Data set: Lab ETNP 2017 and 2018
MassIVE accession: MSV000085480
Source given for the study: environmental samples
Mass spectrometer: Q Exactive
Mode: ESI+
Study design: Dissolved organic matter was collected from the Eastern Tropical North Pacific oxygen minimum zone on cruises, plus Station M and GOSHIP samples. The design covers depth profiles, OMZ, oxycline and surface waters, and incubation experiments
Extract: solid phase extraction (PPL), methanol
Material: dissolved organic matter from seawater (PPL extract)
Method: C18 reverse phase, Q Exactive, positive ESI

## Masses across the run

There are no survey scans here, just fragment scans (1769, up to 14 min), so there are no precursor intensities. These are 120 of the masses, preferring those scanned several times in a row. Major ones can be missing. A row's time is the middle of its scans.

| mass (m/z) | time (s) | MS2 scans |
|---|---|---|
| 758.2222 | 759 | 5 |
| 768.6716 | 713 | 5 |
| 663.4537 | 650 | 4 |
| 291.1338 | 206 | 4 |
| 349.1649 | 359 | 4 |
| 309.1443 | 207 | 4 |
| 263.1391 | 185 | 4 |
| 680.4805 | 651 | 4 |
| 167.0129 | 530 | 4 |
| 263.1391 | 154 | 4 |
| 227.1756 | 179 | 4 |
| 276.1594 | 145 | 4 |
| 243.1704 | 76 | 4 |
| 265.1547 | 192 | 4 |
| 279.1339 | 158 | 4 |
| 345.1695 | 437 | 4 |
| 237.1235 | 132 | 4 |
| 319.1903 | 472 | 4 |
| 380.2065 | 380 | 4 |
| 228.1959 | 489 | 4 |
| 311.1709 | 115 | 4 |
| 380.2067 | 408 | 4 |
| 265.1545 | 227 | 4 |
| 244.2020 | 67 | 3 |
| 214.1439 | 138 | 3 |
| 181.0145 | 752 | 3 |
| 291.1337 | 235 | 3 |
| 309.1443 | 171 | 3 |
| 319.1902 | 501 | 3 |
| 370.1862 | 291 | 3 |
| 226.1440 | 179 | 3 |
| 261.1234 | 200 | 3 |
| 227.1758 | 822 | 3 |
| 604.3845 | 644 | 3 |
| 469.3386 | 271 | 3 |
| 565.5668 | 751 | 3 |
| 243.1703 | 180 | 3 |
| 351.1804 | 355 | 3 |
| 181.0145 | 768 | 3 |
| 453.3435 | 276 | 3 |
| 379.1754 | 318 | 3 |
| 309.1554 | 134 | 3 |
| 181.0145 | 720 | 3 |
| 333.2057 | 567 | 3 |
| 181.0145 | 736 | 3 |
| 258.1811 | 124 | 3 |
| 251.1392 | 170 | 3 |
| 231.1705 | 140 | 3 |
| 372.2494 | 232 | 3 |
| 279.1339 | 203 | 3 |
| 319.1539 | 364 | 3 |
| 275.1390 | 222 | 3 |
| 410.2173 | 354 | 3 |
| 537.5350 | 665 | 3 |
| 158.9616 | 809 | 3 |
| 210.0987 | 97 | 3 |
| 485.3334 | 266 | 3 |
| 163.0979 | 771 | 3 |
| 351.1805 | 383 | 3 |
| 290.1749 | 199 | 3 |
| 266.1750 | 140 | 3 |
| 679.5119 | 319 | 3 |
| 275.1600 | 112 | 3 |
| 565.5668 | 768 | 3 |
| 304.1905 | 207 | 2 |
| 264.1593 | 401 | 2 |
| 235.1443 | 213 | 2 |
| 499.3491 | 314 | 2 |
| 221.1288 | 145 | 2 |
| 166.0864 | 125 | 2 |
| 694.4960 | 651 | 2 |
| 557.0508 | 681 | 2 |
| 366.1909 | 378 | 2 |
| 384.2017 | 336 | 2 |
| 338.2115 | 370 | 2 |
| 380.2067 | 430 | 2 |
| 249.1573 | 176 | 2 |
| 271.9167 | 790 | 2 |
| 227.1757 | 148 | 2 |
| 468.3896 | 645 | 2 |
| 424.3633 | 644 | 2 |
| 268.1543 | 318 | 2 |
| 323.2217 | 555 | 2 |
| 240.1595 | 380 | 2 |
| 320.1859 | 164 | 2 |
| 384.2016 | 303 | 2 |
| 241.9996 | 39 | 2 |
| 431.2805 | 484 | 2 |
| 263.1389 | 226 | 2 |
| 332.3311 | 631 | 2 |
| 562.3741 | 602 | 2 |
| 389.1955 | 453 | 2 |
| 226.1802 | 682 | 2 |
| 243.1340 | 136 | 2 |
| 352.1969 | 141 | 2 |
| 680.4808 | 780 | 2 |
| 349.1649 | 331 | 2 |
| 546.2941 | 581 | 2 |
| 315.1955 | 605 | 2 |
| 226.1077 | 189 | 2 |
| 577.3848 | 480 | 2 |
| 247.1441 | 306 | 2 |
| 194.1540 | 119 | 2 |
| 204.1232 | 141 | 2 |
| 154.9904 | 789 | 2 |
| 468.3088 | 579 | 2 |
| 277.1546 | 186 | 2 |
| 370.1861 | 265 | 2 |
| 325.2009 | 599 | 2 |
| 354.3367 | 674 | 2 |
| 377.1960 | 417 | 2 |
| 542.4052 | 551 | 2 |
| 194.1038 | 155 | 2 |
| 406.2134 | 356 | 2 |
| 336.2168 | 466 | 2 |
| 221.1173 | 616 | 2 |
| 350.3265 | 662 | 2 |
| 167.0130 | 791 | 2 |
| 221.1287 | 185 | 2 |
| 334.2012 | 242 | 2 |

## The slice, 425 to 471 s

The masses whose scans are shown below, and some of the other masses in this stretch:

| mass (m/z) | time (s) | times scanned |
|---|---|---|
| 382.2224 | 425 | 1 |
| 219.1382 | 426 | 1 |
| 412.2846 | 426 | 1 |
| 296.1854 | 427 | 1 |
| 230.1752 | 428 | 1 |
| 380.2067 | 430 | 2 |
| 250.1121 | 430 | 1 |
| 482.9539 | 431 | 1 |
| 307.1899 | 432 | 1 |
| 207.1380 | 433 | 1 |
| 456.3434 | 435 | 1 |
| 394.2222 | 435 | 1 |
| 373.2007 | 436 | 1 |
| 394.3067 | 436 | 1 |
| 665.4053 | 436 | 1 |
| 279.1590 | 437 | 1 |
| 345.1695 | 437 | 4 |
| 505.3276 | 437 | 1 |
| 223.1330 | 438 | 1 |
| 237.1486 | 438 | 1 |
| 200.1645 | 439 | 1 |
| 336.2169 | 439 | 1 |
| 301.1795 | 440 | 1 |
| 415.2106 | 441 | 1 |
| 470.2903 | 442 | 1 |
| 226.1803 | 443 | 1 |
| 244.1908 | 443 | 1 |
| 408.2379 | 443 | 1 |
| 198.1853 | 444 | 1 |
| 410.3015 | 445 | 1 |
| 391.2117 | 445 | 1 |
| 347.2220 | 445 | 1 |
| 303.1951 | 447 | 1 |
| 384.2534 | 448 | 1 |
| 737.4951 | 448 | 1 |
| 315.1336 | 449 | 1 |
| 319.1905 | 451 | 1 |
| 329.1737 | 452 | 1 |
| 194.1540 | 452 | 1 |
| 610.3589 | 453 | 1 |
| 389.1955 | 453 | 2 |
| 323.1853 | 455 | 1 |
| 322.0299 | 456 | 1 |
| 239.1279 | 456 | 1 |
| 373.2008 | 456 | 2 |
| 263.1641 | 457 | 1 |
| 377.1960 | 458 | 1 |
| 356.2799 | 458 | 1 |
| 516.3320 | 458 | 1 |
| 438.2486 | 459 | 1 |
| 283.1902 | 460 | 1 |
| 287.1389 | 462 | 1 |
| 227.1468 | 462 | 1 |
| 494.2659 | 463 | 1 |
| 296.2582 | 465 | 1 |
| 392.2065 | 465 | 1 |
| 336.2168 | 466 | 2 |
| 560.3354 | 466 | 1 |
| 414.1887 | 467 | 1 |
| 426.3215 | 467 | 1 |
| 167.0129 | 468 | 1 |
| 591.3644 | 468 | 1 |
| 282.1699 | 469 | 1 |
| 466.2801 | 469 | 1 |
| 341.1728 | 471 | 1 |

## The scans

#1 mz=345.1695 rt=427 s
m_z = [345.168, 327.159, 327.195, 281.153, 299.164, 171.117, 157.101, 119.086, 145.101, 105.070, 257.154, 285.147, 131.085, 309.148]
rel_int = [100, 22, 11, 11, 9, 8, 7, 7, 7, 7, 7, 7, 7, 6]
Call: Composition C20H25O5+; not identified further.
Fragment ions: 105.070 C8H9+; 119.086 C9H11+; 131.085 C10H11+; 145.101 C11H13+; 157.101 C12H13+; 171.117 C13H15+; 257.154 C17H21O2+; 281.153 C19H21O2+; 285.147 C18H21O3+; 299.164 C19H23O3+; 309.148 C20H21O3+; 327.159 C20H23O4+; 345.168 C20H25O5+ (precursor)

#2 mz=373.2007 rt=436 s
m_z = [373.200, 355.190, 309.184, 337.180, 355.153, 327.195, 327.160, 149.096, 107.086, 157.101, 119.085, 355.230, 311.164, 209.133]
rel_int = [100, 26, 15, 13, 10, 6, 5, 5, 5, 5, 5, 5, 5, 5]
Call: Composition C22H29O5+; not identified further.
Fragment ions: 107.086 C8H11+; 119.085 C9H11+; 149.096 C10H13O+; 157.101 C12H13+; 209.133 C16H17+; 309.184 C21H25O2+; 311.164 C20H23O3+; 327.160 C20H23O4+; 327.195 C21H27O3+; 337.180 C22H25O3+; 355.190 C22H27O4+; 373.200 C22H29O5+ (precursor)

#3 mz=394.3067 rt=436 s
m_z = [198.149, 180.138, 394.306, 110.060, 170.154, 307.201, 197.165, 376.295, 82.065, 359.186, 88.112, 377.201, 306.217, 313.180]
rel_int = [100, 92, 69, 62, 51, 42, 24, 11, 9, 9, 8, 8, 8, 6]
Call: Composition C22H40N3O3+; not identified further.
Fragment ions: 82.065 C5H8N+; 88.112 C5H14N+; 110.060 C6H8NO+; 170.154 C10H20NO+; 180.138 C11H18NO+; 197.165 C11H21N2O+; 198.149 C11H20NO2+; 306.217 C17H28N3O2+; 307.201 C17H27N2O3+; 376.295 C22H38N3O2+; 394.306 C22H40N3O3+ (precursor)

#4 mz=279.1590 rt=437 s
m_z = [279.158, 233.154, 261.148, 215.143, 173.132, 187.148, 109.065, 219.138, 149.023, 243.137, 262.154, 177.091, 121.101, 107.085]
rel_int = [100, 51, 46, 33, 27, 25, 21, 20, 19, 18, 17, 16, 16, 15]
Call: C16H23O4+; most likely C16H22O4 as [M+H]+. No structure assigned.
Fragment ions: 107.085 C8H11+; 109.065 C7H9O+; 121.101 C9H13+; 149.023 C8H5O3+; 173.132 C13H17+; 177.091 C11H13O2+; 187.148 C14H19+; 215.143 C15H19O+; 219.138 C14H19O2+; 233.154 C15H21O2+; 243.137 C16H19O2+; 261.148 C16H21O3+; 279.158 C16H23O4+ (precursor)

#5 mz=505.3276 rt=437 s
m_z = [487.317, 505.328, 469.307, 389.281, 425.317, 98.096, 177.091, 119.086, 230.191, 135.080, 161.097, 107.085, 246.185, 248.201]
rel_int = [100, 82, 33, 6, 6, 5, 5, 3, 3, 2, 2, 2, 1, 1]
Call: Composition C28H45N2O6+; not identified further.
Fragment ions: 98.096 C6H12N+; 177.091 C11H13O2+; 389.281 C23H37N2O3+; 425.317 C27H41N2O2+; 469.307 C28H41N2O4+; 487.317 C28H43N2O5+; 505.328 C28H45N2O6+ (precursor)

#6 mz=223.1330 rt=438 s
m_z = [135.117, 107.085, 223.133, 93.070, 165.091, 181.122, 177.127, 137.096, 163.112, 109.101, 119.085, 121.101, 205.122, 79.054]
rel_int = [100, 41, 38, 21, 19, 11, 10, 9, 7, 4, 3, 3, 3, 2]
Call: C13H19O3+; most likely C13H18O3 as [M+H]+. No structure assigned.
Fragment ions: 93.070 C7H9+; 107.085 C8H11+; 135.117 C10H15+; 137.096 C9H13O+; 163.112 C11H15O+; 165.091 C10H13O2+; 177.127 C12H17O+; 181.122 C11H17O2+; 223.133 C13H19O3+ (precursor)

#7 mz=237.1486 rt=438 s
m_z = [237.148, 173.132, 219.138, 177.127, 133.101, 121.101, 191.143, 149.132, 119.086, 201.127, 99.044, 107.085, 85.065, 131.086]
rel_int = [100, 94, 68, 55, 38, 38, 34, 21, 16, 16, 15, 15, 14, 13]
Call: C14H21O3+; most likely C14H20O3 as [M+H]+. No structure assigned.
Fragment ions: 85.065 C5H9O+; 99.044 C5H7O2+; 107.085 C8H11+; 119.086 C9H11+; 121.101 C9H13+; 131.086 C10H11+; 133.101 C10H13+; 149.132 C11H17+; 173.132 C13H17+; 177.127 C12H17O+; 191.143 C13H19O+; 201.127 C14H17O+; 219.138 C14H19O2+; 237.148 C14H21O3+ (precursor)

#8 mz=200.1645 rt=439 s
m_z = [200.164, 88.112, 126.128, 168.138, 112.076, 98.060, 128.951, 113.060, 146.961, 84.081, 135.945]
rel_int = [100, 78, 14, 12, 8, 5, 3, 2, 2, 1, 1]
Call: Composition C11H22NO2+; not identified further.
Fragment ions: 88.112 C5H14N+; 98.060 C5H8NO+; 112.076 C6H10NO+; 126.128 C8H16N+; 168.138 C10H18NO+; 200.164 C11H22NO2+ (precursor)

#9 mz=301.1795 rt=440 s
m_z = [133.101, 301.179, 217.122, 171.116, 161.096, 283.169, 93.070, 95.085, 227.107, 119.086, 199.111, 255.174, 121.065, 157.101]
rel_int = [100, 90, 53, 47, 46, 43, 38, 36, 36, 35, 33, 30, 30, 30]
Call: Composition C19H25O3+; not identified further.
Fragment ions: 93.070 C7H9+; 95.085 C7H11+; 119.086 C9H11+; 121.065 C8H9O+; 133.101 C10H13+; 157.101 C12H13+; 161.096 C11H13O+; 171.116 C13H15+; 199.111 C14H15O+; 217.122 C14H17O2+; 227.107 C15H15O2+; 255.174 C18H23O+; 283.169 C19H23O2+; 301.179 C19H25O3+ (precursor)

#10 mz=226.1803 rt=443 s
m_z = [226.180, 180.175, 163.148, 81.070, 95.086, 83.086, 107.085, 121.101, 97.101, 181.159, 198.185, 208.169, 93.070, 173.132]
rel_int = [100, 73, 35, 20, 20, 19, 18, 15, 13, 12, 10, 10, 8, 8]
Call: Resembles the [M+H-H2O]+ spectrum of Brassylic acid (O=C(O)CCCCCCCCCCCC(=O)O, m/z 227.1642); the precursor differs by +HN -O. (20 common, 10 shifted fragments) That gives C13H24NO2+. The link is tentative.
Fragment ions: 81.070 C6H9+; 83.086 C6H11+; 93.070 C7H9+; 95.086 C7H11+; 97.101 C7H13+; 107.085 C8H11+; 121.101 C9H13+; 163.148 C12H19+; 173.132 C13H17+; 180.175 C12H22N+; 181.159 C12H21O+; 208.169 C13H22NO+; 226.180 C13H24NO2+ (precursor)

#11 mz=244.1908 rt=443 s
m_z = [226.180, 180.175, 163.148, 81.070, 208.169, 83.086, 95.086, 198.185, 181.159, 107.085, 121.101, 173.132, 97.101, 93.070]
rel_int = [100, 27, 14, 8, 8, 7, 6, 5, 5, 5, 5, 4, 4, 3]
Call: C13H26NO3+; most likely C13H25NO3 as [M+H]+. No structure assigned.
Candidates for C13H25NO3 [M+H]+, with the chance of each: 13-amino-13-oxotridecanoic acid, NC(=O)CCCCCCCCCCCC(=O)O (in silico) (21%); other (79%)
Fragment ions: 81.070 C6H9+; 83.086 C6H11+; 95.086 C7H11+; 97.101 C7H13+; 107.085 C8H11+; 121.101 C9H13+; 163.148 C12H19+; 173.132 C13H17+; 180.175 C12H22N+; 181.159 C12H21O+; 198.185 C12H24NO+; 208.169 C13H22NO+; 226.180 C13H24NO2+

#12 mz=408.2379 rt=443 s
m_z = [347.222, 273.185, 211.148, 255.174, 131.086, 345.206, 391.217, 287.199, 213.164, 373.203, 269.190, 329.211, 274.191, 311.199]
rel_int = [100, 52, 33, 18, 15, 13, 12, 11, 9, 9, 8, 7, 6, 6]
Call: C22H34NO6+; most likely C22H30O6 as [M+NH4]+. No structure assigned.
Fragment ions: 131.086 C10H11+; 211.148 C16H19+; 213.164 C16H21+; 255.174 C18H23O+; 269.190 C19H25O+; 273.185 C18H25O2+; 287.199 C19H27O2+; 329.211 C21H29O3+; 345.206 C21H29O4+; 347.222 C21H31O4+

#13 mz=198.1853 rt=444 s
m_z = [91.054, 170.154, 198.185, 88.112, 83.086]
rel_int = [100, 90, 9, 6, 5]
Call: Composition C12H24NO+; not identified further.
Fragment ions: 83.086 C6H11+; 88.112 C5H14N+; 91.054 C7H7+; 170.154 C10H20NO+; 198.185 C12H24NO+ (precursor)

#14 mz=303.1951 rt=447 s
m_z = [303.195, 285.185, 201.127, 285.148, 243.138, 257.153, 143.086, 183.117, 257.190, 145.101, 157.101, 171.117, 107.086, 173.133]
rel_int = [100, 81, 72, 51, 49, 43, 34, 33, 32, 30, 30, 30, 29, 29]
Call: Composition C19H27O3+; not identified further.
Fragment ions: 107.086 C8H11+; 143.086 C11H11+; 145.101 C11H13+; 157.101 C12H13+; 171.117 C13H15+; 173.133 C13H17+; 183.117 C14H15+; 201.127 C14H17O+; 243.138 C16H19O2+; 257.153 C17H21O2+; 257.190 C18H25O+; 285.185 C19H25O2+; 303.195 C19H27O3+ (precursor)

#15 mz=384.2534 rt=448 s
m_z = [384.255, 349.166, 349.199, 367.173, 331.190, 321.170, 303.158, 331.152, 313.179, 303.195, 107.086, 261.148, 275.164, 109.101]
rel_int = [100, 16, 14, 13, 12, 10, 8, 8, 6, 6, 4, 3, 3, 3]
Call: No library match. No confident formula. Low-mass fragments fit 109.101 C8H13+, 107.086 C8H11+.

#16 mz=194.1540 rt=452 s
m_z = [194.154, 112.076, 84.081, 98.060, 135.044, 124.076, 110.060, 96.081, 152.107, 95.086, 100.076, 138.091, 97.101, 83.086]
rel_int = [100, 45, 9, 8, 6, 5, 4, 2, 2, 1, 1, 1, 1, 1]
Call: Composition C12H20NO+; not identified further.
Fragment ions: 84.081 C5H10N+; 96.081 C6H10N+; 98.060 C5H8NO+; 110.060 C6H8NO+; 112.076 C6H10NO+; 124.076 C7H10NO+; 194.154 C12H20NO+ (precursor)

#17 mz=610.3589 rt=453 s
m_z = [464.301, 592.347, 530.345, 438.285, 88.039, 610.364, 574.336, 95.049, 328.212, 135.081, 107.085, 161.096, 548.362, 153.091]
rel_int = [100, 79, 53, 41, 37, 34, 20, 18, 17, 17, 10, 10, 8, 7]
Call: Composition C32H52NO10+; not identified further.
Fragment ions: 88.039 C3H6NO2+; 95.049 C6H7O+; 107.085 C8H11+; 135.081 C9H11O+; 153.091 C9H13O2+; 161.096 C11H13O+; 328.212 C17H30NO5+; 438.285 C24H40NO6+; 464.301 C26H42NO6+; 530.345 C28H50O9+•; 574.336 C32H48NO8+; 592.347 C32H50NO9+; 610.364 C32H52NO10+ (precursor)

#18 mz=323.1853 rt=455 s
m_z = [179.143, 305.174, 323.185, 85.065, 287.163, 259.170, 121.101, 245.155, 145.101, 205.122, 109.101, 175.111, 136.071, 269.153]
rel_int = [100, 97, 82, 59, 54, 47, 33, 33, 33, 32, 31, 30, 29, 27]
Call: C18H27O5+; most likely C18H26O5 as [M+H]+. No structure assigned.
Candidates for C18H26O5 [M+H]+, with the chance of each: CC=CCC1C(=O)OC2OC3(C)CCC4C(C)CCC1C24OO3 (18%); other (82%)
Fragment ions: 85.065 C5H9O+; 109.101 C8H13+; 121.101 C9H13+; 145.101 C11H13+; 175.111 C12H15O+; 179.143 C12H19O+; 205.122 C13H17O2+; 259.170 C17H23O2+; 287.163 C18H23O3+; 305.174 C18H25O4+; 323.185 C18H27O5+ (precursor)

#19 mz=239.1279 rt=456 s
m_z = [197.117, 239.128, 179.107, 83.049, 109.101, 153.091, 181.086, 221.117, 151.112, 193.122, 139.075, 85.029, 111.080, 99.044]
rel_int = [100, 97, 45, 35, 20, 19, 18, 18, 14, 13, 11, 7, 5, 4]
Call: C13H19O4+; most likely C13H18O4 as [M+H]+. No structure assigned.
Fragment ions: 83.049 C5H7O+; 85.029 C4H5O2+; 99.044 C5H7O2+; 109.101 C8H13+; 111.080 C7H11O+; 139.075 C8H11O2+; 151.112 C10H15O+; 153.091 C9H13O2+; 179.107 C11H15O2+; 181.086 C10H13O3+; 193.122 C12H17O2+; 197.117 C11H17O3+; 221.117 C13H17O3+; 239.128 C13H19O4+ (precursor)

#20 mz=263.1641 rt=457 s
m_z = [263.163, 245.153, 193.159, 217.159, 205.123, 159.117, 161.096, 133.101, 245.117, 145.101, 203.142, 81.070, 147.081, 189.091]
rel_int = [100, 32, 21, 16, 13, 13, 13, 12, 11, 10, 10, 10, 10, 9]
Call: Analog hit: parthenolide | C=C1C(=O)OC2C1CCC(C)=CCCC1(C)OC21 | [M+H]+ | delta +14.0157 | +CH2. (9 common, 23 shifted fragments) Likely C16H22O3, observed as [M+H]+. The scaffold is a hypothesis.
Fragment ions: 81.070 C6H9+; 133.101 C10H13+; 145.101 C11H13+; 147.081 C10H11O+; 159.117 C12H15+; 161.096 C11H13O+; 189.091 C12H13O2+; 203.142 C14H19O+; 205.123 C13H17O2+; 217.159 C15H21O+; 245.153 C16H21O2+; 263.163 C16H23O3+ (precursor)

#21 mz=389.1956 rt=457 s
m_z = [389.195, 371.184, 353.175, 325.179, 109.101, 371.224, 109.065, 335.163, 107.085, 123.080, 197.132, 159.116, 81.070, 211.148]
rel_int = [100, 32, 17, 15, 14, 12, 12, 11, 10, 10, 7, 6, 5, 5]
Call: Composition C22H29O6+; not identified further.
Fragment ions: 81.070 C6H9+; 107.085 C8H11+; 109.065 C7H9O+; 109.101 C8H13+; 123.080 C8H11O+; 159.116 C12H15+; 197.132 C15H17+; 211.148 C16H19+; 325.179 C21H25O3+; 353.175 C22H25O4+; 371.184 C22H27O5+; 389.195 C22H29O6+ (precursor)

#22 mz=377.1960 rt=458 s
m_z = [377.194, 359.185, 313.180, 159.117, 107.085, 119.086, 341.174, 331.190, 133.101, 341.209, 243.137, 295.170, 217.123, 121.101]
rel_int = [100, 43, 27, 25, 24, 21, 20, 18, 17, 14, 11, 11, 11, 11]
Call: C21H29O6+; most likely C21H28O6 as [M+H]+. No structure assigned.
Fragment ions: 107.085 C8H11+; 119.086 C9H11+; 121.101 C9H13+; 133.101 C10H13+; 159.117 C12H15+; 217.123 C14H17O2+; 243.137 C16H19O2+; 313.180 C20H25O3+; 331.190 C20H27O4+; 341.174 C21H25O4+; 359.185 C21H27O5+; 377.194 C21H29O6+ (precursor)

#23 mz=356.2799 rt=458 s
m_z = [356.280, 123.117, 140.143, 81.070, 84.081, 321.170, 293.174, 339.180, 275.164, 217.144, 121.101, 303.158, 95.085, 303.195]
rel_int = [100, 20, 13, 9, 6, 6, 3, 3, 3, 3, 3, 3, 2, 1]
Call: C20H38NO4+; most likely C20H37NO4 as [M+H]+. No structure assigned.
Fragment ions: 81.070 C6H9+; 84.081 C5H10N+; 95.085 C7H11+; 121.101 C9H13+; 123.117 C9H15+; 140.143 C9H18N+; 217.144 C11H21O4+; 356.280 C20H38NO4+ (precursor)

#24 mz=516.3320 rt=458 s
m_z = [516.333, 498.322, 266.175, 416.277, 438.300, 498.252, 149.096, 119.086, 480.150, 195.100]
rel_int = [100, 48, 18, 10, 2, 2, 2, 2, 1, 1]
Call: C30H46NO6+; most likely C30H45NO6 as [M+H]+. No structure assigned.
Fragment ions: 266.175 C15H24NO3+; 438.300 C28H40NO3+; 498.322 C30H44NO5+; 516.333 C30H46NO6+ (precursor)

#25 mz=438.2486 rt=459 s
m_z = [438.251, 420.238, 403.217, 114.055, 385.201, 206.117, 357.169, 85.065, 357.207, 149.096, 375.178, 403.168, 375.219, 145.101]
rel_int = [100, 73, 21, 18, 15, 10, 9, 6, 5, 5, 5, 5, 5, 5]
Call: Best ion formula, uncertain: C23H36NO7+.
Fragment ions: 85.065 C5H9O+; 114.055 C5H8NO2+; 145.101 C11H13+; 149.096 C10H13O+; 206.117 C12H16NO2+; 357.169 C21H25O5+; 357.207 C22H29O4+; 385.201 C23H29O5+; 420.238 C23H34NO6+; 438.251 C23H36NO7+ (precursor)

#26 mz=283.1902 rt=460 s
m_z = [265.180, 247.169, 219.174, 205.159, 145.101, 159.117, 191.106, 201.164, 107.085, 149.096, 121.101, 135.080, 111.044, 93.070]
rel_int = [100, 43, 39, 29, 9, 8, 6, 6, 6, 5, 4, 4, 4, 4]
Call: C16H27O4+; most likely C16H26O4 as [M+H]+. No structure assigned.
Fragment ions: 107.085 C8H11+; 121.101 C9H13+; 145.101 C11H13+; 149.096 C10H13O+; 201.164 C15H21+; 205.159 C14H21O+; 219.174 C15H23O+; 247.169 C16H23O2+; 265.180 C16H25O3+

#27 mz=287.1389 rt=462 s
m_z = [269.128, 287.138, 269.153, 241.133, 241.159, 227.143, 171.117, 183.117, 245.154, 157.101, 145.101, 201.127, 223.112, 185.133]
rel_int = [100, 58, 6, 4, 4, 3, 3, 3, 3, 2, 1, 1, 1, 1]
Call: Best ion formula, uncertain: C16H19N2O3+.
Candidates for C16H18N2O3 [M+H]+, with the chance of each: OCC(O)C(O)CCc1nccc2c1[nH]c1ccccc12 (in silico) (12%); Epiisopiloturine, Cn1cnc(CC2COC(=O)C2C(O)c2ccccc2)c1 (5%); Pilosine, Cn1cncc1CC1COC(=O)C1C(O)c1ccccc1 (4%); other (79%)
Fragment ions: 241.133 C15H17N2O+; 269.128 C16H17N2O2+; 287.138 C16H19N2O3+ (precursor)

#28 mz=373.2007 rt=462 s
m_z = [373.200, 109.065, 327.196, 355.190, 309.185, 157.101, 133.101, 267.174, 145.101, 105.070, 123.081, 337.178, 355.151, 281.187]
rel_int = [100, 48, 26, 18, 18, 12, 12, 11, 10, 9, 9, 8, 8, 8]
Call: Composition C22H29O5+; not identified further.
Fragment ions: 105.070 C8H9+; 109.065 C7H9O+; 123.081 C8H11O+; 133.101 C10H13+; 145.101 C11H13+; 157.101 C12H13+; 267.174 C19H23O+; 309.185 C21H25O2+; 327.196 C21H27O3+; 355.190 C22H27O4+; 373.200 C22H29O5+ (precursor)

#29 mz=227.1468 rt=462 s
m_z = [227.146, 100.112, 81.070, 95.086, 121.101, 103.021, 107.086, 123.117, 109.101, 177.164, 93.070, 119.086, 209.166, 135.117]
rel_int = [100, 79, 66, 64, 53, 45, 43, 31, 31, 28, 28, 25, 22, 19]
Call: Best ion formula, uncertain: C13H23OS+. This spectrum alone may not be enough to confirm it.
Fragment ions: 81.070 C6H9+; 93.070 C7H9+; 95.086 C7H11+; 103.021 C4H7OS+; 107.086 C8H11+; 109.101 C8H13+; 119.086 C9H11+; 121.101 C9H13+; 123.117 C9H15+; 135.117 C10H15+; 177.164 C13H21+; 227.146 C13H23OS+ (precursor)

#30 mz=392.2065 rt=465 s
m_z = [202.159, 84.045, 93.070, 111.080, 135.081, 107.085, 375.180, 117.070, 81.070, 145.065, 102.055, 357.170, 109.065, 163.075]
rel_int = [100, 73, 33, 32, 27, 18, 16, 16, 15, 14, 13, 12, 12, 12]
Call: Best ion formula, uncertain: C21H30NO6+.
Fragment ions: 81.070 C6H9+; 93.070 C7H9+; 107.085 C8H11+; 109.065 C7H9O+; 111.080 C7H11O+; 117.070 C9H9+; 135.081 C9H11O+; 145.065 C10H9O+; 163.075 C10H11O2+; 202.159 C14H20N+; 357.170 C21H25O5+; 375.180 C21H27O6+

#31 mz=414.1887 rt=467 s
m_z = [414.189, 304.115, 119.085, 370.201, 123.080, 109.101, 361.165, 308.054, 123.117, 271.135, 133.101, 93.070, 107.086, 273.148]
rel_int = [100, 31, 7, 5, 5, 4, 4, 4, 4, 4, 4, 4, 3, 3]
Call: Best ion formula, uncertain: C21H29NNaO6+. Another ion of the same compound would help confirm this.
Fragment ions: 93.070 C7H9+; 107.086 C8H11+; 109.101 C8H13+; 119.085 C9H11+; 123.080 C8H11O+; 123.117 C9H15+; 133.101 C10H13+; 271.135 C20H17N+•; 273.148 C17H21O3+; 304.115 C14H19NNaO5+; 361.165 C20H25O6+; 414.189 C21H29NNaO6+ (precursor)

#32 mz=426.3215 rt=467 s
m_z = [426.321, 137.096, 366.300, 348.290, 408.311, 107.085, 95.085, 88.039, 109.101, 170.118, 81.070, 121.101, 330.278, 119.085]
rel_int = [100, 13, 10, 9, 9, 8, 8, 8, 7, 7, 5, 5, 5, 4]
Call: Composition C24H44NO5+; not identified further.
Fragment ions: 81.070 C6H9+; 88.039 C3H6NO2+; 95.085 C7H11+; 107.085 C8H11+; 109.101 C8H13+; 119.085 C9H11+; 121.101 C9H13+; 137.096 C9H13O+; 170.118 C9H16NO2+; 330.278 C22H36NO+; 348.290 C22H38NO2+; 366.300 C22H40NO3+; 408.311 C24H42NO4+; 426.321 C24H44NO5+ (precursor)

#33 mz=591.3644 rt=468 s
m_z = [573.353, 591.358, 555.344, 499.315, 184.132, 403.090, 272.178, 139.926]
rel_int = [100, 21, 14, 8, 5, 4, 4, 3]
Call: Best ion formula, uncertain: C32H51N2O8+.
Fragment ions: 499.315 C29H43N2O5+; 555.344 C32H47N2O6+; 573.353 C32H49N2O7+; 591.358 C32H51N2O8+ (precursor)

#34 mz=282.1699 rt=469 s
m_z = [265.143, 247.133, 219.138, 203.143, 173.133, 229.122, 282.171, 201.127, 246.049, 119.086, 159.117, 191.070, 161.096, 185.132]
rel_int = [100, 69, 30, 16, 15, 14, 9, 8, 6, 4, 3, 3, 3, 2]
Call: C15H24NO4+; most likely C15H20O4 as [M+NH4]+. No structure assigned.
Fragment ions: 173.133 C13H17+; 201.127 C14H17O+; 203.143 C14H19O+; 219.138 C14H19O2+; 229.122 C15H17O2+; 247.133 C15H19O3+; 265.143 C15H21O4+; 282.171 C15H24NO4+ (precursor)

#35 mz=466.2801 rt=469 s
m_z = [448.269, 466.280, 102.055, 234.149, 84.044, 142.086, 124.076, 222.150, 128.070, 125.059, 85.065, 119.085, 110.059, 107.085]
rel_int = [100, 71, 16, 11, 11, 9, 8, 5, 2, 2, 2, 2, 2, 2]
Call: Composition C25H40NO7+; not identified further.
Fragment ions: 84.044 C4H6NO+; 102.055 C4H8NO2+; 124.076 C7H10NO+; 142.086 C7H12NO2+; 222.150 C13H20NO2+; 234.149 C14H20NO2+; 448.269 C25H38NO6+; 466.280 C25H40NO7+ (precursor)

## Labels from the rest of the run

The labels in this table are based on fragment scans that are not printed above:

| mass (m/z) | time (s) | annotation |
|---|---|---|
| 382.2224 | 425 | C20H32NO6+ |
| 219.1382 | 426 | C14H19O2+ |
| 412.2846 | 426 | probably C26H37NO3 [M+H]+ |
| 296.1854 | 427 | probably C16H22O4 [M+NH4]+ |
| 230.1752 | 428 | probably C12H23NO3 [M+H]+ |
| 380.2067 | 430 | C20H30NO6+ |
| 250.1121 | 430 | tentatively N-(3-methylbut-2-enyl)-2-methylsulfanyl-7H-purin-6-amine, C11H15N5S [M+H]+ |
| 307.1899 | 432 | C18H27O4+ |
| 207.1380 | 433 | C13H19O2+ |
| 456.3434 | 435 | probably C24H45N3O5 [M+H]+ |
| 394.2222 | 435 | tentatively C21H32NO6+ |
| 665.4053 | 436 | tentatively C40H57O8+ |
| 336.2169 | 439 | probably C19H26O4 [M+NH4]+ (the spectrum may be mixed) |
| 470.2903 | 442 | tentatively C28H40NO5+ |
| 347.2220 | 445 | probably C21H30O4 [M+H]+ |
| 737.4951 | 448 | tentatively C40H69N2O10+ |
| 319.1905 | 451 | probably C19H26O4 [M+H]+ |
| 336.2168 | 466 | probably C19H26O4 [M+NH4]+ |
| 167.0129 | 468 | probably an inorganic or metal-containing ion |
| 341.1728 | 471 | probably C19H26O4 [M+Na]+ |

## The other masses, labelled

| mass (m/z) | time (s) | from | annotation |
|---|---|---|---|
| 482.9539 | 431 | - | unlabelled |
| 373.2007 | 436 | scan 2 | C22H29O5+ |
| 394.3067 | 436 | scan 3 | C22H40N3O3+ |
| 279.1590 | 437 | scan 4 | probably C16H22O4 [M+H]+ |
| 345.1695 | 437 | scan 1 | C20H25O5+ |
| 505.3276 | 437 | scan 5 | C28H45N2O6+ |
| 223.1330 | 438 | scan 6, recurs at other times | probably C13H18O3 [M+H]+ (perhaps background, or a peak's tail) |
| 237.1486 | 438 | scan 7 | probably C14H20O3 [M+H]+ |
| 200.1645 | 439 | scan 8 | C11H22NO2+ |
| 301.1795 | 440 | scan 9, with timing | probably [M+H-H2O]+ of the molecule that gives 336.2169 (C19H26O4) |
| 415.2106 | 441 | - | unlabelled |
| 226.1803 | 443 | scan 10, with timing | probably [M+H-H2O]+ of the molecule that gives 244.1908 (C13H25NO3) |
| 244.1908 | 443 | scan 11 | probably C13H25NO3 [M+H]+ |
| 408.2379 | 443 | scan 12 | probably C22H30O6 [M+NH4]+ |
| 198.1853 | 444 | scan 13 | C12H24NO+ |
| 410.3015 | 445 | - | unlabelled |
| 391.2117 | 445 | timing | probably [M+H]+ of the molecule that gives 408.2379 (C22H30O6) |
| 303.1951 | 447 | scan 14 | C19H27O3+ |
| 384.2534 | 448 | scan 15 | unlabelled |
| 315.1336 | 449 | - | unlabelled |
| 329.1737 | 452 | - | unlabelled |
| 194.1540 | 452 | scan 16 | C12H20NO+ |
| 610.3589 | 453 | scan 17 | C32H52NO10+ |
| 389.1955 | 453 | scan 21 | C22H29O6+ |
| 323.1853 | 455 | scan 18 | probably C18H26O5 [M+H]+ |
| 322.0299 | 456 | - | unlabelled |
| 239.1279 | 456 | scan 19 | probably C13H18O4 [M+H]+ |
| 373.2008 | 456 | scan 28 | C22H29O5+ |
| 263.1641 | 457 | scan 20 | probably C16H22O3 [M+H]+ |
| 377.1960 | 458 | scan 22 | probably C21H28O6 [M+H]+ |
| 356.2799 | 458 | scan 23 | probably C20H37NO4 [M+H]+ |
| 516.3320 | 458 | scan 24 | probably C30H45NO6 [M+H]+ |
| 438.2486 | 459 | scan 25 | tentatively C23H36NO7+ |
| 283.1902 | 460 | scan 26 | probably C16H26O4 [M+H]+ |
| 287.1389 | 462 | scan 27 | tentatively C16H19N2O3+ |
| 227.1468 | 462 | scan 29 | tentatively C13H23OS+ |
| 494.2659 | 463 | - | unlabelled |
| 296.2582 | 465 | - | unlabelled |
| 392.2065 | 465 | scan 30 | tentatively C21H30NO6+ |
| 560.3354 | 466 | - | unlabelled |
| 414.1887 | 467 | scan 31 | tentatively C21H29NNaO6+ |
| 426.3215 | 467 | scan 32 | C24H44NO5+ |
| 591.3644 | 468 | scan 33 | tentatively C32H51N2O8+ |
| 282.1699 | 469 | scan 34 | probably C15H20O4 [M+NH4]+ |
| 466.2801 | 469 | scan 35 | C25H40NO7+ |

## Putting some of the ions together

- At 439 s, 2 masses probably come from one molecule, C19H26O4: 336.2169 [M+NH4]+ and 301.1795 [M+H-H2O]+.
- At 443 s, 2 masses probably come from one molecule, C13H25NO3: 244.1908 [M+H]+ and 226.1803 [M+H-H2O]+.
- At 443 s, 2 masses probably come from one molecule, C22H30O6: 408.2379 [M+NH4]+ and 391.2117 [M+H]+.